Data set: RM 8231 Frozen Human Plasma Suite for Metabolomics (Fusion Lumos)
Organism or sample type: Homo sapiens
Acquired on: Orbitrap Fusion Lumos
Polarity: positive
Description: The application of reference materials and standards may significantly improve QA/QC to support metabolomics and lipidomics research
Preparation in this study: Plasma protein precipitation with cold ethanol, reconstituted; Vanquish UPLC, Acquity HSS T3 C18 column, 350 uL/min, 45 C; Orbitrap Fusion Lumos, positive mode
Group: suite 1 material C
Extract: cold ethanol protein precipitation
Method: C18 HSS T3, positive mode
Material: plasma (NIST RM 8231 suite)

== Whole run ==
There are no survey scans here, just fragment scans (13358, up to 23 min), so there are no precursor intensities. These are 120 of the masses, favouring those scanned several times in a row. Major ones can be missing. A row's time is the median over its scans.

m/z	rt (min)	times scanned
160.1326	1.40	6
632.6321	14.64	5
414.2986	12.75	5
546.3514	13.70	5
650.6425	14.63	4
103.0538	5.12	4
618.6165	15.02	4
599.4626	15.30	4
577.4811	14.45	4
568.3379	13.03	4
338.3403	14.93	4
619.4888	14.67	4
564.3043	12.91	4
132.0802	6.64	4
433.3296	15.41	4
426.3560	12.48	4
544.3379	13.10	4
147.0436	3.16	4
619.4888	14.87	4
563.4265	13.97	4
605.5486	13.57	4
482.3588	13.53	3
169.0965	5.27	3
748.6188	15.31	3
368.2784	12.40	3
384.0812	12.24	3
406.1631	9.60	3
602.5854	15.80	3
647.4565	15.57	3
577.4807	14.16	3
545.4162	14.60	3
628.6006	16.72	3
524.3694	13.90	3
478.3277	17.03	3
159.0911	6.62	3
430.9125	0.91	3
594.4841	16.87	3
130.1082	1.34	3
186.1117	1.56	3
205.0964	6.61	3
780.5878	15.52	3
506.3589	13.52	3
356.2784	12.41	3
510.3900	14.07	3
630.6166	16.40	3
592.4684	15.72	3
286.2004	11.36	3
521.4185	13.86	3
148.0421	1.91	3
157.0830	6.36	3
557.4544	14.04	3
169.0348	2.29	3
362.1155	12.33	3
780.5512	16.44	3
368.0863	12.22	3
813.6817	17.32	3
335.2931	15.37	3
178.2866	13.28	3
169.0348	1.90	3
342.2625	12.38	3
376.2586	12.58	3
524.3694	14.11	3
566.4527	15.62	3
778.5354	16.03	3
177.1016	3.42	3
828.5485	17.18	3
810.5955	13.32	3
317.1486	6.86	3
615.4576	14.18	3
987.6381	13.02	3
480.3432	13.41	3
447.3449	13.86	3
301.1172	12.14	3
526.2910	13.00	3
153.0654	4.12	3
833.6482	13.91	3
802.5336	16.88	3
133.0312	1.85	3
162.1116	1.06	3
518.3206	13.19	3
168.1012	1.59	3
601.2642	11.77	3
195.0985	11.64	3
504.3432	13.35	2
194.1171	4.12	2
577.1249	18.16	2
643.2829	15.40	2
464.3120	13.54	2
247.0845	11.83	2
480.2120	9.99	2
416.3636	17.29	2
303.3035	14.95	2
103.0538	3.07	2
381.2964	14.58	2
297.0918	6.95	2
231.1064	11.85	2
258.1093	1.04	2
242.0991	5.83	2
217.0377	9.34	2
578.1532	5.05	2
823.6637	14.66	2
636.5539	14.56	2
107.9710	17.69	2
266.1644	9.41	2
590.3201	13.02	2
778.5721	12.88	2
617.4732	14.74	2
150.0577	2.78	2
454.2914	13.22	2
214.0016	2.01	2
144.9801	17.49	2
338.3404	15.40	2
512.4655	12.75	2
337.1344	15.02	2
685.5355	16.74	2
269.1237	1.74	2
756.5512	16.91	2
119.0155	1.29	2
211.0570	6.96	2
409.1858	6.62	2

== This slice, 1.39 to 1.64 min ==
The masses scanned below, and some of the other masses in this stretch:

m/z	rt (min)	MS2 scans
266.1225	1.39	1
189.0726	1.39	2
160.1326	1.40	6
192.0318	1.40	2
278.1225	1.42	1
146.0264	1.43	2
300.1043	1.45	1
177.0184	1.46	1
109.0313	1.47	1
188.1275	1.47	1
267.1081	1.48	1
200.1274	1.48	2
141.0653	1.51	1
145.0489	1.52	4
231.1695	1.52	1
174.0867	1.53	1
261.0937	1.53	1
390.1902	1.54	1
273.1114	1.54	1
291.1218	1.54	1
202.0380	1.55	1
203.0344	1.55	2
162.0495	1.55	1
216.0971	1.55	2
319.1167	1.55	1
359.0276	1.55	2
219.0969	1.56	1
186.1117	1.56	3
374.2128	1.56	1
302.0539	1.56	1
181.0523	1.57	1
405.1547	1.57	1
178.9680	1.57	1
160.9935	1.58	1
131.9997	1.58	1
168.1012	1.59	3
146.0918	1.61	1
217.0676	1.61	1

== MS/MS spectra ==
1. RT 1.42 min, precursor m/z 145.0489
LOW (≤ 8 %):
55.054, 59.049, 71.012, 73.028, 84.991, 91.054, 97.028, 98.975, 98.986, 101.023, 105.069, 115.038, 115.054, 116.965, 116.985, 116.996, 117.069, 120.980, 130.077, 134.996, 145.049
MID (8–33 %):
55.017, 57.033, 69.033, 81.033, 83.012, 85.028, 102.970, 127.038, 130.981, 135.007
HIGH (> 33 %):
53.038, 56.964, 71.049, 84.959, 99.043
The ion is C6H9O4+.
Assigned peaks: 53.038 C4H5+ loss of C2H4O4 | 55.017 C3H3O+ loss of C3H6O3 | 57.033 C3H5O+ loss of C3H4O3 | 69.033 C4H5O+ loss of C2H4O3 | 71.012 C3H3O2+ loss of C3H6O2 | 71.049 C4H7O+ loss of C2H2O3 | 81.033 C5H5O+ loss of CH2O2 + H2O | 83.012 C4H3O2+ loss of C2H6O2 | 85.028 C4H5O2+ loss of C2H4O2 | 99.043 C5H7O2+ loss of CH2O2 | 101.023 C4H5O3+ loss of C2H4O | 127.038 C6H7O3+ loss of H2O | 145.049 C6H9O4+ precursor

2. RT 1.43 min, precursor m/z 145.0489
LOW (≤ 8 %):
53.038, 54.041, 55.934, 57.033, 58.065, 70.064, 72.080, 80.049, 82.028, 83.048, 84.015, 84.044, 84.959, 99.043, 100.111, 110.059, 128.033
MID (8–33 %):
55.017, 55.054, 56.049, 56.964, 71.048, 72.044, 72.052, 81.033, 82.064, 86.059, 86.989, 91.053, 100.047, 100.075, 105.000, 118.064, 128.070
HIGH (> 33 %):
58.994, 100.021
Best ion formula, uncertain: C6H9O4+. A better scan would help confirm this. Some main peaks are unassigned, so the spectrum may be mixed.

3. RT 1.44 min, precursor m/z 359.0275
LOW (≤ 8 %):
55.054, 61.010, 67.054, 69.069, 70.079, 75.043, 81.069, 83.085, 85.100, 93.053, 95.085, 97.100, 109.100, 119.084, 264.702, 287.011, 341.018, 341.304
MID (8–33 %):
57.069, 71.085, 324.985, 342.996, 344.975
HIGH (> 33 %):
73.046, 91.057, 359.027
Small ions: 95.085 C7H11+, 85.100 C6H13+, 71.085 C5H11+, 57.069 C4H9+.

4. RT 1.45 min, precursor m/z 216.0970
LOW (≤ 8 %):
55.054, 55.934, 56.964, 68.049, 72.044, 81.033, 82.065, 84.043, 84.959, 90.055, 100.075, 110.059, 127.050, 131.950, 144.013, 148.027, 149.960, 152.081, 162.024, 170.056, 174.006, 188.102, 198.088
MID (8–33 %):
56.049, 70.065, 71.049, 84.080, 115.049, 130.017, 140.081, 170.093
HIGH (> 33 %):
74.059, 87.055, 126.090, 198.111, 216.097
The ion is C8H14N3O4+.
Assigned peaks: 56.049 C3H6N+ loss of C5H8N2O4 | 68.049 C4H6N+ loss of C4H8N2O4 | 70.065 C4H8N+ loss of C4H6N2O4 | 71.049 C4H7O+ loss of C4H7N3O3 | 72.044 C3H6NO+ loss of C5H8N2O3 | 74.059 C3H8NO+ loss of C5H6N2O3 | 81.033 C5H5O+ loss of C3H9N3O3 | 84.080 C5H10N+ loss of C3H4N2O4 | 87.055 C3H7N2O+ loss of C5H7NO3 | 90.055 C3H8NO2+ loss of C5H6N2O2 | 110.059 C6H8NO+ loss of C2H6N2O3 | 115.049 C4H7N2O2+ loss of C4H7NO2 | 126.090 C7H12NO+ loss of CH2N2O3 | 127.050 C5H7N2O2+ loss of C3H7NO2 | 140.081 C6H10N3O+ loss of C2H4O3 | 152.081 C7H10N3O+ loss of CH2O2 + H2O | 170.056 C6H8N3O3+ loss of C2H6O | 188.102 C7H14N3O3+ loss of CO | 216.097 C8H14N3O4+ precursor

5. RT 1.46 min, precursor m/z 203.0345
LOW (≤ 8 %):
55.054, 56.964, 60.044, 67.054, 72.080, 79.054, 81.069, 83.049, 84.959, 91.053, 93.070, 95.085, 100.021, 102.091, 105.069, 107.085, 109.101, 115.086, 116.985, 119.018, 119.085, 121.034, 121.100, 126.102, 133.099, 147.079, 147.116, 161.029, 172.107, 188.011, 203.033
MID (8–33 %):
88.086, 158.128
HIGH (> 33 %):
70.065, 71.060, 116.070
Small ions: 105.069 C8H9+.

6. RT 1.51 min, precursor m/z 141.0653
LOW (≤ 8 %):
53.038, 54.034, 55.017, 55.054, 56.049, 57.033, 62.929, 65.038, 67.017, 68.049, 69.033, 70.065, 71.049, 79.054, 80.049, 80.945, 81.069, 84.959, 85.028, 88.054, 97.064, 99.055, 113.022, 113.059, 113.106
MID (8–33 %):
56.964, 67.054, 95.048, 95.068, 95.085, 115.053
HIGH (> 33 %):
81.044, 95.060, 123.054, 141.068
Best ion formula, uncertain: C6H9N2O2+. A better scan would help confirm this.
Assigned peaks: 53.038 C4H5+ loss of C2H4N2O2 | 55.017 C3H3O+ loss of C3H6N2O | 67.054 C5H7+ loss of CH2N2O2 | 68.049 C4H6N+ loss of C2H3NO2 | 71.049 C4H7O+ loss of C2H2N2O | 81.044 C4H5N2+ loss of C2H4O2 | 95.060 C5H7N2+ loss of CH2O2 | 123.054 C6H7N2O+ loss of H2O

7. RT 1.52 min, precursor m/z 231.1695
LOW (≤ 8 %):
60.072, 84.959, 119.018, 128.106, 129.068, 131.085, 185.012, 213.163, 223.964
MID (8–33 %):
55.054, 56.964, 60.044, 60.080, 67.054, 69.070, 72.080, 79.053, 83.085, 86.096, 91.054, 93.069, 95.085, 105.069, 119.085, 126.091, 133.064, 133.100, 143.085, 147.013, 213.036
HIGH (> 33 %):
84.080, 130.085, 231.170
The ion is C11H23N2O3+.
Assigned peaks: 55.054 C4H7+ loss of C7H16N2O3 | 60.044 C2H6NO+ loss of C9H17NO2 | 60.080 C3H10N+ loss of C8H13NO3 | 67.054 C5H7+ loss of C6H16N2O3 | 69.070 C5H9+ loss of C6H14N2O3 | 72.080 C4H10N+ loss of C7H13NO3 | 79.053 C6H7+ | 83.085 C6H11+ loss of C5H12N2O3 | 84.080 C5H10N+ loss of C6H13NO3 | 86.096 C5H12N+ loss of C6H11NO3 | 91.054 C7H7+ | 93.069 C7H9+ | 95.085 C7H11+ loss of C4H12N2O3 | 105.069 C8H9+ | 119.085 C9H11+ | 126.091 C7H12NO+ loss of C4H11NO2 | 128.106 C7H14NO+ loss of C4H9NO2 | 130.085 C6H12NO2+ loss of C5H11NO | 131.085 C10H11+ | 133.100 C10H13+ | 231.170 C11H23N2O3+ precursor

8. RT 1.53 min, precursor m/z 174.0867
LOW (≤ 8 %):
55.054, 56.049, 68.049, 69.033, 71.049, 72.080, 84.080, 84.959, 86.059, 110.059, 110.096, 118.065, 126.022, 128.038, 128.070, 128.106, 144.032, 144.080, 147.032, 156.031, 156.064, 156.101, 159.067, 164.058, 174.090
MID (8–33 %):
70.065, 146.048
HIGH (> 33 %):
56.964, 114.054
Best ion formula, uncertain: C6H12N3O3+.
Structure candidates for C6H11N3O3 [M+H]+, most likely first: 0.33 2-oxoarginine, N=C(N)NCCCC(=O)C(=O)O | 0.67 something else
Assigned peaks: 68.049 C4H6N+ loss of C2H6N2O3 | 70.065 C4H8N+ loss of C2H4N2O3 | 114.054 C5H8NO2+ loss of CH4N2O

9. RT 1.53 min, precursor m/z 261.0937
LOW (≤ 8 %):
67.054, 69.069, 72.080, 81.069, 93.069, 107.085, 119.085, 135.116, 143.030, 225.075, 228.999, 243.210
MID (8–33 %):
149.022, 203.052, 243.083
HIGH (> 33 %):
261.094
Ion C9H18NaO7+, likely [M+Na]+ of C9H18O7; structure open.
Structure candidates for C9H18O7 [M+Na]+, most likely first: 0.17 4,5,6,7,8,9-hexahydroxynonan-2-one, CC(=O)CC(O)C(O)C(O)C(O)C(O)CO | 0.83 something else
Assigned peaks: 67.054 C5H7+ | 69.069 C5H9+ loss of C4H9NaO7 | 81.069 C6H9+ | 93.069 C7H9+ | 107.085 C8H11+ | 119.085 C9H11+ | 143.030 C4H8NaO4+ loss of C5H10O3 | 203.052 C6H12NaO6+ loss of C3H6O | 243.083 C9H16NaO6+ loss of H2O | 261.094 C9H18NaO7+ precursor

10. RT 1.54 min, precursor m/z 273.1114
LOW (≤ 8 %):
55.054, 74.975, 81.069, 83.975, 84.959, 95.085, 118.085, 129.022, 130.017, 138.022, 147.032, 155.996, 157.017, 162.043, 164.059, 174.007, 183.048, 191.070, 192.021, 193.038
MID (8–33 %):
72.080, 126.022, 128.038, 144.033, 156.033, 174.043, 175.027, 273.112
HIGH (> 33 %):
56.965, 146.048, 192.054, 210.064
Probably not a sample metabolite as such: calcium adduct ion, CaC10H21N2O4+.

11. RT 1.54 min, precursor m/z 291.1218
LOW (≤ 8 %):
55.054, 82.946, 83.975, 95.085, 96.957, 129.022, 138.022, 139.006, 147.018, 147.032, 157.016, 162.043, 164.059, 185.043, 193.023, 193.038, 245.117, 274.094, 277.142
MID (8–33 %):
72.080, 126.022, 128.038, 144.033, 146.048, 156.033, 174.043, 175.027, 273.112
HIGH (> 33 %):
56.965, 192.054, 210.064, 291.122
Probably not a sample metabolite as such: calcium adduct ion, CaC10H23N2O5+.

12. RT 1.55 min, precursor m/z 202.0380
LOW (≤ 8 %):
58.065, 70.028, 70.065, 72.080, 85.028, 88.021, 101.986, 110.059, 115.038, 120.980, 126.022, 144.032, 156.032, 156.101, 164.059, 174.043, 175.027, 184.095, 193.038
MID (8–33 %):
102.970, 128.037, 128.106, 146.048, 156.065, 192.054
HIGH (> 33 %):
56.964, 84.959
Probably not a sample metabolite as such: calcium adduct ion, CaC6H12NO4+.

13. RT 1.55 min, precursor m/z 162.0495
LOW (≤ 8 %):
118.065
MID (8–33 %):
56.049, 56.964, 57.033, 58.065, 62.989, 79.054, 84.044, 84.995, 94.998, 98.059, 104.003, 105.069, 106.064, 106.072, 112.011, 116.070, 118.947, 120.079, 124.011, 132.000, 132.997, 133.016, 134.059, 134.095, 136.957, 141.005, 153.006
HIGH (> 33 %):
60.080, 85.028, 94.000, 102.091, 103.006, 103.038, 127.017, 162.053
Small ions: 103.038 C4H7O3+, 84.044 C4H6NO+.

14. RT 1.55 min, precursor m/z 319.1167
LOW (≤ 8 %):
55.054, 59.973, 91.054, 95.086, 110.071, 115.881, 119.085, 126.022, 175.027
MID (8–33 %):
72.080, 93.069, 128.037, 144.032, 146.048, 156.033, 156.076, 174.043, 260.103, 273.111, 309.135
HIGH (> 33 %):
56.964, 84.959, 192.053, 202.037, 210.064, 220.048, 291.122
Probably not a sample metabolite as such: calcium adduct ion, CaC11H23N2O6+.

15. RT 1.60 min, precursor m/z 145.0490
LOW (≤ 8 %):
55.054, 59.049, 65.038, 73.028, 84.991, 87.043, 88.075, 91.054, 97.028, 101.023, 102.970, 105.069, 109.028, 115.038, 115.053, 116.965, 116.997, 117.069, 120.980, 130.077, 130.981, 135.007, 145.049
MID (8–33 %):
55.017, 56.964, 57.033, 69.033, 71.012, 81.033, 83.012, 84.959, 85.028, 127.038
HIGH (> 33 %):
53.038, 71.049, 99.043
The ion is C6H9O4+.
Assigned peaks: 53.038 C4H5+ loss of C2H4O4 | 55.017 C3H3O+ loss of C3H6O3 | 57.033 C3H5O+ loss of C3H4O3 | 69.033 C4H5O+ loss of C2H4O3 | 71.012 C3H3O2+ loss of C3H6O2 | 71.049 C4H7O+ loss of C2H2O3 | 81.033 C5H5O+ loss of CH2O2 + H2O | 83.012 C4H3O2+ loss of C2H6O2 | 85.028 C4H5O2+ loss of C2H4O2 | 99.043 C5H7O2+ loss of CH2O2 | 101.023 C4H5O3+ loss of C2H4O | 127.038 C6H7O3+ loss of H2O | 145.049 C6H9O4+ precursor

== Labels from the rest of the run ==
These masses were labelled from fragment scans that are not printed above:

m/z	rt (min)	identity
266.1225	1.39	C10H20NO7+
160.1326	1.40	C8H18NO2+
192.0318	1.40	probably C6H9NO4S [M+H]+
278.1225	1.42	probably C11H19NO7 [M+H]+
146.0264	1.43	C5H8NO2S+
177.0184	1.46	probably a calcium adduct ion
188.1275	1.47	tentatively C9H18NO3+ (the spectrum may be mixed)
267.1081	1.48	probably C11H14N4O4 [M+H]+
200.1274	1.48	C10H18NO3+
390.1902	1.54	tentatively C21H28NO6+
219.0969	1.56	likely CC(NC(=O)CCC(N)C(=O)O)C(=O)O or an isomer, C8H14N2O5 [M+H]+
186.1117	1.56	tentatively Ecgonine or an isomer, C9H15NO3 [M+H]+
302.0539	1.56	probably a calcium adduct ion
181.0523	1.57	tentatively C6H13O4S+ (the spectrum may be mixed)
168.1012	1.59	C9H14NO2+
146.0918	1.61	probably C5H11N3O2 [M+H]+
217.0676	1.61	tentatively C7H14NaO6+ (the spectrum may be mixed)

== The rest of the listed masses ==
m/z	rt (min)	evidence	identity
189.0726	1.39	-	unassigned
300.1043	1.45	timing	probably [M+Na]+ of the molecule that gives 278.1225 (C11H19NO7)
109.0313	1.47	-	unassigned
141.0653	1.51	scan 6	tentatively C6H9N2O2+
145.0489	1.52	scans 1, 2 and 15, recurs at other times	C6H9O4+ (perhaps background, or a peak's tail)
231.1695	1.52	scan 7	C11H23N2O3+
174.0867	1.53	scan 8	tentatively C6H12N3O3+
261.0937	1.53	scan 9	probably C9H18O7 [M+Na]+
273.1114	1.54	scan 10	probably a calcium adduct ion
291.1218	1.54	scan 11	probably a calcium adduct ion
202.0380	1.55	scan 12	probably a calcium adduct ion
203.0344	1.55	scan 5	unassigned
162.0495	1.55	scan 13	unassigned
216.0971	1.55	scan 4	C8H14N3O4+
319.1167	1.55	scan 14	probably a calcium adduct ion
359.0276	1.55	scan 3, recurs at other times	unassigned (perhaps background, or a peak's tail)
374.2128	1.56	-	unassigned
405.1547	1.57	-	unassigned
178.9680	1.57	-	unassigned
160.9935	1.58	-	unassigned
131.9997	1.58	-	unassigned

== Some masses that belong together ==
- At 1.42 min, 2 masses probably come from one molecule, C11H19NO7: 278.1225 [M+H]+ and 300.1043 [M+Na]+.